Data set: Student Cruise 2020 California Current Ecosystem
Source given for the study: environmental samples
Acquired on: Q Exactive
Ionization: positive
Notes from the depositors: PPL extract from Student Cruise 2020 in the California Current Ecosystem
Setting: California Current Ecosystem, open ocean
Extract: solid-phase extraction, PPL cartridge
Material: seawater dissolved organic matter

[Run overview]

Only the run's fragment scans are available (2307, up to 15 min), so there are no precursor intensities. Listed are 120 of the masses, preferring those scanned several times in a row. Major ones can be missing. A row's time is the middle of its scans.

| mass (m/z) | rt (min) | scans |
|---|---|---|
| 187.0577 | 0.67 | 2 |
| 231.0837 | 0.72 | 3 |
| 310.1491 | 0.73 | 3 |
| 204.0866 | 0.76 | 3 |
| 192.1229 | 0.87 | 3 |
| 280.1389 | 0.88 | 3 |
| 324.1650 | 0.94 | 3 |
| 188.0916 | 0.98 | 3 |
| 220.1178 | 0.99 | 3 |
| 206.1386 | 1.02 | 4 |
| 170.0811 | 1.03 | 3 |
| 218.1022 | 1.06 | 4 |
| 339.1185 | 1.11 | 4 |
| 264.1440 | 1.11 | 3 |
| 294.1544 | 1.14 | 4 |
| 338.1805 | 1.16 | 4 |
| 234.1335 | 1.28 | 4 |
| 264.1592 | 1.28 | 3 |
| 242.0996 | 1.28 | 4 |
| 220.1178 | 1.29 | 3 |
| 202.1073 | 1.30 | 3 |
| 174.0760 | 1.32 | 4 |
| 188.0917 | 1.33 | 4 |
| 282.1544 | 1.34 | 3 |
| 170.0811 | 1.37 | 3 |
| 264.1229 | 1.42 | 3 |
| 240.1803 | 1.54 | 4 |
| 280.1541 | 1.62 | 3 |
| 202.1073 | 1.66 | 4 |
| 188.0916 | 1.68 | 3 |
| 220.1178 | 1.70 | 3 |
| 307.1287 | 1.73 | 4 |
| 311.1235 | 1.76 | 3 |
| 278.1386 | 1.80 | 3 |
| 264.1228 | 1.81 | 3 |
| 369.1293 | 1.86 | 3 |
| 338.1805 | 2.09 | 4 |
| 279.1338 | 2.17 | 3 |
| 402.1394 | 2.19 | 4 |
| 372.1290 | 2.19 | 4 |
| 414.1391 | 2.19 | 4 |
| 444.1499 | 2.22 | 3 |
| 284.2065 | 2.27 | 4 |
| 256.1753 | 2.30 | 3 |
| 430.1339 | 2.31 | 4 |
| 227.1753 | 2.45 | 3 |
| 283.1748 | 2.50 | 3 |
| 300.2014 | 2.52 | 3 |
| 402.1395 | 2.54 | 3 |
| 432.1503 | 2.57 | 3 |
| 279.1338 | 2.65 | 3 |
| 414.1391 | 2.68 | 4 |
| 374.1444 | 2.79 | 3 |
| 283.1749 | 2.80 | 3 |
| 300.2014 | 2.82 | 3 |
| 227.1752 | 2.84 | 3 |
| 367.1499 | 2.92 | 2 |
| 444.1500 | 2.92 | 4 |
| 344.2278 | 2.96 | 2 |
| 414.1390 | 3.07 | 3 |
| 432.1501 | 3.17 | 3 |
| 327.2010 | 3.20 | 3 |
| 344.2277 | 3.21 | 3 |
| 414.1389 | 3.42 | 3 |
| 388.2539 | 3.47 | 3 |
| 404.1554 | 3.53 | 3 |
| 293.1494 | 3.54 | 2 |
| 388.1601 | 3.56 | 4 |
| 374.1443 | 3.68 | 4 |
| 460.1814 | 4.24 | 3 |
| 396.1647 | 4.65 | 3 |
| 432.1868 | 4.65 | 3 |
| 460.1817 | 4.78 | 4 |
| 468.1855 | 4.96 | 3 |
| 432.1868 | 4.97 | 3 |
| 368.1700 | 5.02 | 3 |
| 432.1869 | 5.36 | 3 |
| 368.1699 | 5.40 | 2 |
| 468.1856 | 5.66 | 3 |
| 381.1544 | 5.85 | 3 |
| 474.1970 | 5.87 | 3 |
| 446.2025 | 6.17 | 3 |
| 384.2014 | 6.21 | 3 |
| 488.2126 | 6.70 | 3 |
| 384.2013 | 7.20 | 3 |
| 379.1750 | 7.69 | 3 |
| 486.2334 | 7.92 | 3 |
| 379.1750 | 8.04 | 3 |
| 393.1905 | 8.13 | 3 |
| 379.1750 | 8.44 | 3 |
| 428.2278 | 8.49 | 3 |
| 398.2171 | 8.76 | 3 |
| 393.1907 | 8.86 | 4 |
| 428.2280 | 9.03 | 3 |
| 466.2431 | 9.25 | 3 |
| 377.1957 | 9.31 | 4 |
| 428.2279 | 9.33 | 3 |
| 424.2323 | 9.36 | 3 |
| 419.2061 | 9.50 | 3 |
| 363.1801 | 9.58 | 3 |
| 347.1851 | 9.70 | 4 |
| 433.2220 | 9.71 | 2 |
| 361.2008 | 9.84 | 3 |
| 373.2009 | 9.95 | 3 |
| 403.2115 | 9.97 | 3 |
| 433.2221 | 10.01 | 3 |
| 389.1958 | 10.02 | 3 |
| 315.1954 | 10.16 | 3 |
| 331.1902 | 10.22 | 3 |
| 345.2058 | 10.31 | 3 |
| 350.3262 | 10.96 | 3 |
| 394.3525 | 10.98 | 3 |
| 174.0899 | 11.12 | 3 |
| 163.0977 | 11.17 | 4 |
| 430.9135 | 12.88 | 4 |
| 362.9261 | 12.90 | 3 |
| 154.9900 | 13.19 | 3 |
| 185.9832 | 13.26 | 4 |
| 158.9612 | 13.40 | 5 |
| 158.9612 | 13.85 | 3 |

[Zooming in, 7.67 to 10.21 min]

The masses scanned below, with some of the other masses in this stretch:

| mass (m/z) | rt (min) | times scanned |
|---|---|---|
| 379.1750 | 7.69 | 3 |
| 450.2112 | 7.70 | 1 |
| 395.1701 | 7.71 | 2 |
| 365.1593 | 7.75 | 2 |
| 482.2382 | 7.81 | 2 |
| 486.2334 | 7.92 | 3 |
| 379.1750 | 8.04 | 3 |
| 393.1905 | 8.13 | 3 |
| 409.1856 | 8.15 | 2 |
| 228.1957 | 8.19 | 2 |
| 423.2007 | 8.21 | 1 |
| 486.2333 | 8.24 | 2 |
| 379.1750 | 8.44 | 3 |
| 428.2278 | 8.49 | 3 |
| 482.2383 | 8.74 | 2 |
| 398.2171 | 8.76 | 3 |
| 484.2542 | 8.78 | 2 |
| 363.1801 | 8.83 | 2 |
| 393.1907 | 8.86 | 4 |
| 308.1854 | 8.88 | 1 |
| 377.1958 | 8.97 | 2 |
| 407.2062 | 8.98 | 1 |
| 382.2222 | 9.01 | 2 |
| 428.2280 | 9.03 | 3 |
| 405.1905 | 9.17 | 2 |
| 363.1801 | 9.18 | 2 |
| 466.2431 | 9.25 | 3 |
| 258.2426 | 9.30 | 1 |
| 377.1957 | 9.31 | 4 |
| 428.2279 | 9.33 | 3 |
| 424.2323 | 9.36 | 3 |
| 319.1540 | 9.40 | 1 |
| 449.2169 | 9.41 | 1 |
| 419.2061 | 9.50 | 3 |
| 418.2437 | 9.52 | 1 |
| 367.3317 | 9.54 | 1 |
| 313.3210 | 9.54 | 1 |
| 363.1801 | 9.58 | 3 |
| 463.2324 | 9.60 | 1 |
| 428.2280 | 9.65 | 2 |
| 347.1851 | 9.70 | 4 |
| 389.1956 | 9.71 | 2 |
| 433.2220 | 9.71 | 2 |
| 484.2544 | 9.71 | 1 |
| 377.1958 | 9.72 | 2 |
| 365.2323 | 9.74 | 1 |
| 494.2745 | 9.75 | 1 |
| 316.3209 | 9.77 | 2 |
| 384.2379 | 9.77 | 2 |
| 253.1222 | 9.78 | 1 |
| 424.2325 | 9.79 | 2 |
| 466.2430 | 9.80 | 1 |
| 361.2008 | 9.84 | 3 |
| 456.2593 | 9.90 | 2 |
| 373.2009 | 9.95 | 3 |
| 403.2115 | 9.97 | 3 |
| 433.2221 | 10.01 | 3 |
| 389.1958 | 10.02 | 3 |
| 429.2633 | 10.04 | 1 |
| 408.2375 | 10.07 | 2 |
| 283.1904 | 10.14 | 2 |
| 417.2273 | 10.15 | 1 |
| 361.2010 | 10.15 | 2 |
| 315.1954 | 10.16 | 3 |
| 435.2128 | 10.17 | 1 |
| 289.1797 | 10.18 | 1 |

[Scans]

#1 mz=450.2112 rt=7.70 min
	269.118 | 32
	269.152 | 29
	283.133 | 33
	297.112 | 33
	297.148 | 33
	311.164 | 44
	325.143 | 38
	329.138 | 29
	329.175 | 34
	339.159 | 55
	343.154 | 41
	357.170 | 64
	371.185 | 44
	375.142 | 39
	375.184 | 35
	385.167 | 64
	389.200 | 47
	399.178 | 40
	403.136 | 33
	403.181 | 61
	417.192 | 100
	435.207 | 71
Probably not a sample metabolite as such: calcium adduct ion, CaC17H36N3O8+. Estimated probability 0.54.

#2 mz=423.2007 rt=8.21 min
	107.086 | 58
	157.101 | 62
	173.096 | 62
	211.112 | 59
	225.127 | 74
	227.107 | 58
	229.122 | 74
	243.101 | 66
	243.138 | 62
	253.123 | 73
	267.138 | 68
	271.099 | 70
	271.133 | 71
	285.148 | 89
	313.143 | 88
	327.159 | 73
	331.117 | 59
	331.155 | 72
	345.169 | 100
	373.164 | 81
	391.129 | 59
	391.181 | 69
Ion C22H31O8+, likely [M+H]+ of C22H30O8; structure open.

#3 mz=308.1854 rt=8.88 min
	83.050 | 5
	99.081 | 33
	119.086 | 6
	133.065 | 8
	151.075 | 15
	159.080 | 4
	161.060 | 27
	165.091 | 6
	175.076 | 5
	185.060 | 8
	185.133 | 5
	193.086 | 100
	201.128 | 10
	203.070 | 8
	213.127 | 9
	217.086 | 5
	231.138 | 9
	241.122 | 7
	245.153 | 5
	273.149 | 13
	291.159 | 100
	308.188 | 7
Ion formula C17H26NO4+; adduct and structure open. Estimated probability 1.00.
Fragment ions:
- 308.188 C17H26NO4+ precursor
- 291.159 C17H23O4+ (NH3 lost)
- 273.149 C17H21O3+ (H2O + NH3 lost)
- 245.153 C16H21O2+ (CH5NO2 lost)
- 241.122 C16H17O2+
- 231.138 C15H19O2+ (C2H7NO2 lost)
- 213.127 C15H17O+
- 201.128 C14H17O+
- 193.086 C11H13O3+
- 185.133 C14H17+
- 175.076 C11H11O2+
- 165.091 C10H13O2+
- 161.060 C10H9O2+
- 159.080 C11H11O+
- 151.075 C9H11O2+
- 133.065 C9H9O+
- 119.086 C9H11+
- 99.081 C6H11O+
- 83.050 C5H7O+

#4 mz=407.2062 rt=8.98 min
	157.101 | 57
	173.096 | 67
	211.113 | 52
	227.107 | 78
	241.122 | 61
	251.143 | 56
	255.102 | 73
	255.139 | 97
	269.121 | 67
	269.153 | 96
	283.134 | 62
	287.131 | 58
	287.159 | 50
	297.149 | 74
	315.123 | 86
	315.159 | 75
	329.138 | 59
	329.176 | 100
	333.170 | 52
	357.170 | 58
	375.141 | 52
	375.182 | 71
Ion C22H31O7+, likely [M+H]+ of C22H30O7; structure open. Estimated probability 0.93.
Fragment ions:
- 375.182 C21H27O6+ (CH4O lost)
- 357.170 C21H25O5+
- 333.170 C19H25O5+ (C3H6O2 lost)
- 329.176 C20H25O4+ (C2H6O3 lost)
- 315.159 C19H23O4+ (C3H8O3 lost)
- 297.149 C19H21O3+
- 255.139 C17H19O2+
- 227.107 C15H15O2+
- 211.113 C15H15O+
- 173.096 C12H13O+
- 157.101 C12H13+

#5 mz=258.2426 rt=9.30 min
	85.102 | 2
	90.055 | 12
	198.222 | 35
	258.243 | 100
Ion C15H32NO2+, likely [M+H]+ of C15H31NO2; structure open. Estimated probability 0.99.
Chance of each structure for C15H31NO2 [M+H]+:
- 3-(dodecylamino)propanoic acid, CCCCCCCCCCCCNCCC(=O)O (0.23)
- none of these (0.77)
Fragment ions:
- 258.243 C15H32NO2+ precursor
- 198.222 C13H28N+ (C2H4O2 lost)
- 90.055 C3H8NO2+
- 85.102 C6H13+

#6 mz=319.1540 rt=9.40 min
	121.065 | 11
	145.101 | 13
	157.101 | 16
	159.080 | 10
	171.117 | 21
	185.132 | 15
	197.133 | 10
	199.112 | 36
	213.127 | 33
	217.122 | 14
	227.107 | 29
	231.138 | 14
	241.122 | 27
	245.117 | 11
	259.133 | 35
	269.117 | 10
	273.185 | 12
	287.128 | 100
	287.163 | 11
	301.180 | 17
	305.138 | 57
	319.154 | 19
Ion formula C18H23O5+; adduct and structure open. Estimated probability 1.00.
Fragment ions:
- 319.154 C18H23O5+ precursor
- 287.128 C17H19O4+ (CH4O lost)
- 269.117 C17H17O3+
- 259.133 C16H19O3+ (C2H4O2 lost)
- 241.122 C16H17O2+ (C2H6O3 lost)
- 231.138 C15H19O2+ (C3H4O3 lost)
- 227.107 C15H15O2+ (C3H8O3 lost)
- 217.122 C14H17O2+
- 213.127 C15H17O+
- 199.112 C14H15O+
- 197.133 C15H17+
- 185.132 C14H17+
- 171.117 C13H15+
- 159.080 C11H11O+
- 157.101 C12H13+
- 145.101 C11H13+
- 121.065 C8H9O+

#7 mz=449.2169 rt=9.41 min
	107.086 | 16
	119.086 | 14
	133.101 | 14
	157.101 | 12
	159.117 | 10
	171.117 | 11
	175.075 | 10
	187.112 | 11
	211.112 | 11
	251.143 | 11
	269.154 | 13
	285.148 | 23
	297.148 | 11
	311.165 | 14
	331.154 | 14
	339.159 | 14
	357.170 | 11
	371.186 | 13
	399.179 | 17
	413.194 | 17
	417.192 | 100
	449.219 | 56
Ion C24H33O8+, likely [M+H]+ of C24H32O8; structure open. Estimated probability 0.90.
Fragment ions:
- 449.219 C24H33O8+ precursor
- 417.192 C23H29O7+ (CH4O lost)
- 371.186 C22H27O5+ (C2H6O3 lost)
- 357.170 C21H25O5+ (C3H8O3 lost)
- 311.165 C20H23O3+
- 285.148 C18H21O3+
- 269.154 C18H21O2+
- 251.143 C18H19O+
- 211.112 C15H15O+
- 187.112 C13H15O+
- 175.075 C11H11O2+
- 171.117 C13H15+
- 159.117 C12H15+
- 157.101 C12H13+
- 133.101 C10H13+
- 119.086 C9H11+
- 107.086 C8H11+

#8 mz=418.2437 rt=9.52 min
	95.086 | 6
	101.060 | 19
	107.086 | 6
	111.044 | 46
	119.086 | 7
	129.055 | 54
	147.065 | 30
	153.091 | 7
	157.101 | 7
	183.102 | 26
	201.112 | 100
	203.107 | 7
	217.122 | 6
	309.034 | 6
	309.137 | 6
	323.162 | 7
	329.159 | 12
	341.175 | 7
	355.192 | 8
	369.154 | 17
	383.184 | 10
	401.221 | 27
Ion formula C20H36NO8+; adduct and structure open. Estimated probability 1.00.
Fragment ions:
- 329.159 C16H25O7+ (C4H11NO lost)
- 217.122 C14H17O2+
- 203.107 C13H15O2+
- 201.112 C10H17O4+
- 183.102 C10H15O3+
- 157.101 C12H13+
- 153.091 C9H13O2+
- 147.065 C6H11O4+
- 129.055 C6H9O3+
- 119.086 C9H11+
- 111.044 C6H7O2+
- 107.086 C8H11+
- 101.060 C5H9O2+
- 95.086 C7H11+

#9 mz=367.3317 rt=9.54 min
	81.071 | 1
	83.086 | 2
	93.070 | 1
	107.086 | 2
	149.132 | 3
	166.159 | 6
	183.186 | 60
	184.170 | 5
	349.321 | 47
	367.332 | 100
Ion formula C22H43N2O2+; adduct and structure open. Estimated probability 0.98. Likely class: Lactams.
Fragment ions:
- 367.332 C22H43N2O2+ precursor
- 349.321 C22H41N2O+ (H2O lost)
- 184.170 C11H22NO+
- 183.186 C11H23N2+
- 166.159 C11H20N+
- 149.132 C11H17+

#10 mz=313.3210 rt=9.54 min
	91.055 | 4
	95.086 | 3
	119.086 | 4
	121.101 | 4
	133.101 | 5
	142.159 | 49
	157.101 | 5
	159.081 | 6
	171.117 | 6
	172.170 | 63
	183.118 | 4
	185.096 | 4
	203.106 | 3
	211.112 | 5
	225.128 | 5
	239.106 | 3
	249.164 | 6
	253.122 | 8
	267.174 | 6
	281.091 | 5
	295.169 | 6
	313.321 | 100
Ion C19H41N2O+, likely [M+H]+ of C19H40N2O; structure open. Estimated probability 0.95.
Fragment ions:
- 313.321 C19H41N2O+ precursor
- 172.170 C10H22NO+
- 142.159 C9H20N+
- 133.101 C10H13+
- 121.101 C9H13+
- 119.086 C9H11+
- 95.086 C7H11+
- 91.055 C7H7+

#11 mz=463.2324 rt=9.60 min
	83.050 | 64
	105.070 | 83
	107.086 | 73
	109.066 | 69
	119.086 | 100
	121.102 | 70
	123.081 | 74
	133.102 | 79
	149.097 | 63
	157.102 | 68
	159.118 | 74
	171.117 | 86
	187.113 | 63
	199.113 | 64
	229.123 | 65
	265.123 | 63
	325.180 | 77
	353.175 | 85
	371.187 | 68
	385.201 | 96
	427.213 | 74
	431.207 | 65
Ion formula C25H35O8+; adduct and structure open. Estimated probability 0.95.
Fragment ions:
- 431.207 C24H31O7+ (CH4O lost)
- 427.213 C25H31O6+ (2 H2O lost)
- 385.201 C23H29O5+ (C2H6O3 lost)
- 371.187 C22H27O5+ (C3H8O3 lost)
- 353.175 C22H25O4+
- 325.180 C21H25O3+
- 229.123 C15H17O2+
- 199.113 C14H15O+
- 187.113 C13H15O+
- 171.117 C13H15+
- 159.118 C12H15+
- 157.102 C12H13+
- 149.097 C10H13O+
- 133.102 C10H13+
- 123.081 C8H11O+
- 121.102 C9H13+
- 119.086 C9H11+
- 109.066 C7H9O+
- 107.086 C8H11+
- 105.070 C8H9+
- 83.050 C5H7O+

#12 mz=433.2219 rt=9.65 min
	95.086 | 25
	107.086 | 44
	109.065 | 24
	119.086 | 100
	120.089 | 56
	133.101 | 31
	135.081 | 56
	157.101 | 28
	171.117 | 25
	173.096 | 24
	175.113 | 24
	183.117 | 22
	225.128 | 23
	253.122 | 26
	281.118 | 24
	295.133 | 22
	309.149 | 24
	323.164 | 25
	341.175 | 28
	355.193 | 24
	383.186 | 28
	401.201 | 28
Ion formula C24H33O7+; adduct and structure open. Estimated probability 1.00.
Fragment ions:
- 383.186 C23H27O5+
- 355.193 C22H27O4+ (C2H6O3 lost)
- 341.175 C21H25O4+ (C3H8O3 lost)
- 253.122 C17H17O2+
- 225.128 C16H17O+
- 183.117 C14H15+
- 175.113 C12H15O+
- 173.096 C12H13O+
- 171.117 C13H15+
- 157.101 C12H13+
- 135.081 C9H11O+
- 133.101 C10H13+
- 119.086 C9H11+
- 109.065 C7H9O+
- 107.086 C8H11+
- 95.086 C7H11+

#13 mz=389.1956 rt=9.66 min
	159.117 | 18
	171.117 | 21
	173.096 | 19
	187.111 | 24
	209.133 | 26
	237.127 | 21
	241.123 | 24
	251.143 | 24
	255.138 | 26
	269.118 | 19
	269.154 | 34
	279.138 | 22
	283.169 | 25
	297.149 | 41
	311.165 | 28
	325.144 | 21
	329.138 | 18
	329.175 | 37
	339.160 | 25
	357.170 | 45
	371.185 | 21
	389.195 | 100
Ion formula C22H29O6+; adduct and structure open. Estimated probability 1.00.
Fragment ions:
- 389.195 C22H29O6+ precursor
- 357.170 C21H25O5+ (CH4O lost)
- 339.160 C21H23O4+
- 329.175 C20H25O4+ (C2H4O2 lost)
- 325.144 C20H21O4+
- 311.165 C20H23O3+ (C2H6O3 lost)
- 297.149 C19H21O3+ (C3H8O3 lost)
- 283.169 C19H23O2+
- 279.138 C19H19O2+
- 269.154 C18H21O2+
- 269.118 C17H17O3+
- 255.138 C17H19O2+
- 251.143 C18H19O+
- 241.123 C16H17O2+
- 237.127 C17H17O+
- 209.133 C16H17+
- 187.111 C13H15O+
- 173.096 C12H13O+
- 171.117 C13H15+
- 159.117 C12H15+

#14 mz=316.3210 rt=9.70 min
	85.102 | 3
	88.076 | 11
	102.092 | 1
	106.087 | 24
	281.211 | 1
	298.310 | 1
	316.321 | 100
Ion formula C19H42NO2+; adduct and structure open. Estimated probability 1.00.
Fragment ions:
- 316.321 C19H42NO2+ precursor
- 85.102 C6H13+

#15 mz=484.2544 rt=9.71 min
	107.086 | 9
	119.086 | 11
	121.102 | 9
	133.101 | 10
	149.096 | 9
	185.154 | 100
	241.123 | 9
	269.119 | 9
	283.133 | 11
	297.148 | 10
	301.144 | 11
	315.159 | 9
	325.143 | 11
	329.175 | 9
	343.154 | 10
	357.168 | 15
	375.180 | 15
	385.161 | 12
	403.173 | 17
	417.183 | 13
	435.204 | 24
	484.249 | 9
Ion C24H38NO9+, likely [M+NH4]+ of C24H34O9; structure open. Estimated probability 0.98.
Fragment ions:
- 435.204 C23H31O8+
- 375.180 C21H27O6+
- 241.123 C16H17O2+
- 185.154 C11H21O2+
- 149.096 C10H13O+
- 133.101 C10H13+
- 121.102 C9H13+
- 119.086 C9H11+
- 107.086 C8H11+

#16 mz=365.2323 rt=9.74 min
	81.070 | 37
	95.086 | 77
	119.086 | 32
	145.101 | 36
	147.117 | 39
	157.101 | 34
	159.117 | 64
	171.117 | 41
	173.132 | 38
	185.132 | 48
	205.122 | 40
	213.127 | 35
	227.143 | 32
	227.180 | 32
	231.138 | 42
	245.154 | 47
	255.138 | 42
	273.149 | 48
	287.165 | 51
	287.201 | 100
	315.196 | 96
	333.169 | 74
Ion C21H33O5+, likely [M+H]+ of C21H32O5; structure open. Estimated probability 0.82.
Fragment ions:
- 315.196 C20H27O3+
- 287.201 C19H27O2+ (C2H6O3 lost)
- 287.165 C18H23O3+
- 245.154 C16H21O2+
- 231.138 C15H19O2+
- 227.180 C17H23+
- 205.122 C13H17O2+
- 185.132 C14H17+
- 173.132 C13H17+
- 171.117 C13H15+
- 159.117 C12H15+
- 157.101 C12H13+
- 147.117 C11H15+
- 145.101 C11H13+
- 119.086 C9H11+
- 95.086 C7H11+
- 81.070 C6H9+

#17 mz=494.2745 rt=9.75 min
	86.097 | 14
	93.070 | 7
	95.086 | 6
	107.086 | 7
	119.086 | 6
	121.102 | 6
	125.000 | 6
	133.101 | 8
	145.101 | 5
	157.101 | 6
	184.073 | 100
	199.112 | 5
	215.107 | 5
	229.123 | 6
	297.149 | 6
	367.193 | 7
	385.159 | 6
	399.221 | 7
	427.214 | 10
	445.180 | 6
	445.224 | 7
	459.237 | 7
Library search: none. No formula scored well. Fragments with one fitting formula: 145.101 C11H13+, 133.101 C10H13+, 121.102 C9H13+, 119.086 C9H11+, 107.086 C8H11+, 95.086 C7H11+, 93.070 C7H9+, 86.097 C5H12N+.

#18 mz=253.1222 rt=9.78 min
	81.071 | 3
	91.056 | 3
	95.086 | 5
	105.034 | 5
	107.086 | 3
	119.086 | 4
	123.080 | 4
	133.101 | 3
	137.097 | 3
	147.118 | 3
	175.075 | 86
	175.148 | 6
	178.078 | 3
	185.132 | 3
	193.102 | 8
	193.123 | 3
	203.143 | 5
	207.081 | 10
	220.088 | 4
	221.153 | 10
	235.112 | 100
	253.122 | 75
Ion formula C17H17O2+; adduct and structure open. Estimated probability 1.00.
Fragment ions:
- 253.122 C17H17O2+ precursor
- 235.112 C17H15O+ (H2O lost)
- 207.081 C15H11O+ (C2H6O lost)
- 193.102 C15H13+ (C2H4O2 lost)
- 175.075 C11H11O2+ (C6H6 lost)
- 119.086 C9H11+
- 105.034 C7H5O+
- 95.086 C7H11+

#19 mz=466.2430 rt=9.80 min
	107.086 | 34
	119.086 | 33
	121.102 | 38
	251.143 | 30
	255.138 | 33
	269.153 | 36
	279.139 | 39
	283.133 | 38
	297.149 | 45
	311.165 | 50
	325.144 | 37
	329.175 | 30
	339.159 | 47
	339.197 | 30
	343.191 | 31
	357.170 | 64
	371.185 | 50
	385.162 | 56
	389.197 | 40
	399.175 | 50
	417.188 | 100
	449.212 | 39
Ion C24H36NO8+, likely [M+NH4]+ of C24H32O8; structure open. Estimated probability 0.96.
Fragment ions:
- 389.197 C22H29O6+ (C2H7NO2 lost)
- 357.170 C21H25O5+
- 343.191 C21H27O4+
- 339.197 C22H27O3+
- 339.159 C21H23O4+
- 329.175 C20H25O4+
- 255.138 C17H19O2+
- 251.143 C18H19O+
- 121.102 C9H13+
- 119.086 C9H11+
- 107.086 C8H11+

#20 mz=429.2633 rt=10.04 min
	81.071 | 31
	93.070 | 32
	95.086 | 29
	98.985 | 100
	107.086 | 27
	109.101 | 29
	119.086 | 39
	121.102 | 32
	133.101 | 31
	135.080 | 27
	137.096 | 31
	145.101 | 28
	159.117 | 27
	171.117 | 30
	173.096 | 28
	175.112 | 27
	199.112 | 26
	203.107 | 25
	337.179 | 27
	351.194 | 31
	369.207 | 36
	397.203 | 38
Best ion formula, uncertain: C26H37O5+. Estimated probability 0.72.
Fragment ions:
- 369.207 C23H29O4+ (C3H8O lost)
- 203.107 C13H15O2+
- 199.112 C14H15O+
- 175.112 C12H15O+
- 173.096 C12H13O+
- 171.117 C13H15+
- 159.117 C12H15+
- 145.101 C11H13+
- 137.096 C9H13O+
- 135.080 C9H11O+
- 133.101 C10H13+
- 121.102 C9H13+
- 119.086 C9H11+
- 109.101 C8H13+
- 107.086 C8H11+
- 95.086 C7H11+
- 93.070 C7H9+
- 81.071 C6H9+

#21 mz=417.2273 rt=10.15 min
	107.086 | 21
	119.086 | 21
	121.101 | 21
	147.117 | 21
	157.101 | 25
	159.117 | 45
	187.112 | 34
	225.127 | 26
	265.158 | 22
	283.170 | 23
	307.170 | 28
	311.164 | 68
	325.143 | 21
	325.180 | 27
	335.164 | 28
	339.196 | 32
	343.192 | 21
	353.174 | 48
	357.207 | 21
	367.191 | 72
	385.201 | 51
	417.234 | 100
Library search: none. Ranked ion formulas (unconfirmed): C24H33O6+, score 0.90. Assuming C24H33O6+: fragment formulas: 385.201 C23H29O5+, 367.191 C23H27O4+, 357.207 C22H29O4+, 343.192 C21H27O4+, 339.196 C22H27O3+, 311.164 C20H23O3+, 307.170 C21H23O2+, 283.170 C19H23O2+, 225.127 C16H17O+, 187.112 C13H15O+, 159.117 C12H15+, 157.101 C12H13+, 147.117 C11H15+, 121.101 C9H13+, 119.086 C9H11+, 107.086 C8H11+. Mass differences fit C2H4O2 to 357.207.

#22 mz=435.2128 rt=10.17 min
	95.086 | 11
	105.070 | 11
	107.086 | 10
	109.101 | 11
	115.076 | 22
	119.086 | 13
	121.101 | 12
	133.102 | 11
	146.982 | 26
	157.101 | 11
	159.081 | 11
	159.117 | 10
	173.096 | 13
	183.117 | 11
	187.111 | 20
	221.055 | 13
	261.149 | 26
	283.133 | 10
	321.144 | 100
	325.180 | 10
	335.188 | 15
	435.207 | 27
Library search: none. No formula scored well. Fragments with one fitting formula: 159.117 C12H15+, 157.101 C12H13+, 133.102 C10H13+, 121.101 C9H13+, 119.086 C9H11+, 115.076 C6H11O2+, 109.101 C8H13+, 107.086 C8H11+, 105.070 C8H9+, 95.086 C7H11+.

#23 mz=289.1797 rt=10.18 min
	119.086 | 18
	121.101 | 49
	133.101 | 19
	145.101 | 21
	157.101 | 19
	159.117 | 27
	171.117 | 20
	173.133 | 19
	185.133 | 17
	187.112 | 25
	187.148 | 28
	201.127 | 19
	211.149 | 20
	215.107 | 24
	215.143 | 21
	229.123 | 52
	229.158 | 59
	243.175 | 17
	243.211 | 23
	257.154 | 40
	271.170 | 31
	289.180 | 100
Ion formula C18H25O3+; adduct and structure open. Estimated probability 0.99.
Fragment ions:
- 289.180 C18H25O3+ precursor
- 271.170 C18H23O2+ (H2O lost)
- 257.154 C17H21O2+ (CH4O lost)
- 243.175 C17H23O+ (CH2O2 lost)
- 229.123 C15H17O2+ (C3H8O lost)
- 215.143 C15H19O+ (C3H6O2 lost)
- 215.107 C14H15O2+ (C4H10O lost)
- 211.149 C16H19+ (C2H6O3 lost)
- 187.148 C14H19+
- 187.112 C13H15O+
- 185.133 C14H17+
- 173.133 C13H17+
- 171.117 C13H15+
- 159.117 C12H15+
- 157.101 C12H13+
- 145.101 C11H13+
- 133.101 C10H13+
- 121.101 C9H13+
- 119.086 C9H11+

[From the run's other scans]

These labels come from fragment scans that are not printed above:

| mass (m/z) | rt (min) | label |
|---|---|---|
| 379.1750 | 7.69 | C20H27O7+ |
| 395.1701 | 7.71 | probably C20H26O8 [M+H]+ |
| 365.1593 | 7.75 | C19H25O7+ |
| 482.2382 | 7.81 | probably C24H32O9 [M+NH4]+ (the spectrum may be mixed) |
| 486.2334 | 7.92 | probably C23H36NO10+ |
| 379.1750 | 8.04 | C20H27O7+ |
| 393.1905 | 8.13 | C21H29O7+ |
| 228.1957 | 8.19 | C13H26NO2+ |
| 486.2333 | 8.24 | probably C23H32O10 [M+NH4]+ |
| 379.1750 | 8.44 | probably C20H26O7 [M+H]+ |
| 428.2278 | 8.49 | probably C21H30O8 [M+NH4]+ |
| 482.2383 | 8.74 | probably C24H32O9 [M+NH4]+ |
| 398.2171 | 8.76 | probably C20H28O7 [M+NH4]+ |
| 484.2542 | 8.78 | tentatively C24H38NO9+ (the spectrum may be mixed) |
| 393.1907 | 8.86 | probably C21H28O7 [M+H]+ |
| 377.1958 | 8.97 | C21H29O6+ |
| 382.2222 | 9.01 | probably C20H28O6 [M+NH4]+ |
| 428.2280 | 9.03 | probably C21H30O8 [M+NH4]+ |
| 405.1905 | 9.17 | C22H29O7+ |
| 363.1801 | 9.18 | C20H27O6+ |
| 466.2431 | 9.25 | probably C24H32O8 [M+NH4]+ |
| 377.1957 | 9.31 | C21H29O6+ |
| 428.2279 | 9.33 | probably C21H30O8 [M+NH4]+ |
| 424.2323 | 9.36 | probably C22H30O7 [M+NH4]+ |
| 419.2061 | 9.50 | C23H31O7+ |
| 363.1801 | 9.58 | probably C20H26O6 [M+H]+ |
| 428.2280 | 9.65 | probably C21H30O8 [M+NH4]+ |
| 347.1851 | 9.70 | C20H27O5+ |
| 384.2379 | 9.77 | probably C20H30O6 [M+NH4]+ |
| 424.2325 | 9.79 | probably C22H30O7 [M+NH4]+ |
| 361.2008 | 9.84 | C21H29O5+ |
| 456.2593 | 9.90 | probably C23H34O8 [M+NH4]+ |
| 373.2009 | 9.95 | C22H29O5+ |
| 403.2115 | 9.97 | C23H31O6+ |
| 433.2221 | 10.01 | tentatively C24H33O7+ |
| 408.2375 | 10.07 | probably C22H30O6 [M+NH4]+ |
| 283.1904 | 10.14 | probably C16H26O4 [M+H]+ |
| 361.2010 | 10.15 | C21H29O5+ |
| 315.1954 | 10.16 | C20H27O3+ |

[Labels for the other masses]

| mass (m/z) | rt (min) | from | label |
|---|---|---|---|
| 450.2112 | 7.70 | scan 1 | probably a calcium adduct ion |
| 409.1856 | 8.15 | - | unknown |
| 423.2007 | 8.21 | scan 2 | probably C22H30O8 [M+H]+ |
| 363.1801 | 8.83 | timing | probably [M+H-H2O]+ of the molecule that gives 398.2171 (C20H28O7) |
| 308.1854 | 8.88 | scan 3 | C17H26NO4+ |
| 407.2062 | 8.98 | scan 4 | probably C22H30O7 [M+H]+ |
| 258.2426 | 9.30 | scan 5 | probably C15H31NO2 [M+H]+ |
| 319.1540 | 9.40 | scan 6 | C18H23O5+ |
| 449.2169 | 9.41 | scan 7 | probably C24H32O8 [M+H]+ |
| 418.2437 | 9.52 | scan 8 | C20H36NO8+ |
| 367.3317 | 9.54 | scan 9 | C22H43N2O2+ |
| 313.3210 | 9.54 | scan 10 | probably C19H40N2O [M+H]+ |
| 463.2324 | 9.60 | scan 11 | C25H35O8+ |
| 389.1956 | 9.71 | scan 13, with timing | probably [M+H-H2O]+ of the molecule that gives 424.2325 (C22H30O7) |
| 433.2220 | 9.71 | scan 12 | C24H33O7+ |
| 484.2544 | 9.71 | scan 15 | probably C24H34O9 [M+NH4]+ |
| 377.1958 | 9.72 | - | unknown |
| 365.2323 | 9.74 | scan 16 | probably C21H32O5 [M+H]+ |
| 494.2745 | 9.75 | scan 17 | unknown |
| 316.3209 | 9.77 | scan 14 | C19H42NO2+ |
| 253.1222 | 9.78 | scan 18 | C17H17O2+ |
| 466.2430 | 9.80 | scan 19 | probably C24H32O8 [M+NH4]+ |
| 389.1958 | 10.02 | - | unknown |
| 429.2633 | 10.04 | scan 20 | tentatively C26H37O5+ |
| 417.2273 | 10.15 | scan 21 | unknown |
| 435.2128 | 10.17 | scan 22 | unknown |
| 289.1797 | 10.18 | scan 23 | C18H25O3+ |

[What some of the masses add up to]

- At 8.76 min, 2 masses probably come from one molecule, C20H28O7: 398.2171 [M+NH4]+ and 363.1801 [M+H-H2O]+.
- At 9.79 min, 2 masses probably come from one molecule, C22H30O7: 424.2325 [M+NH4]+ and 389.1956 [M+H-H2O]+.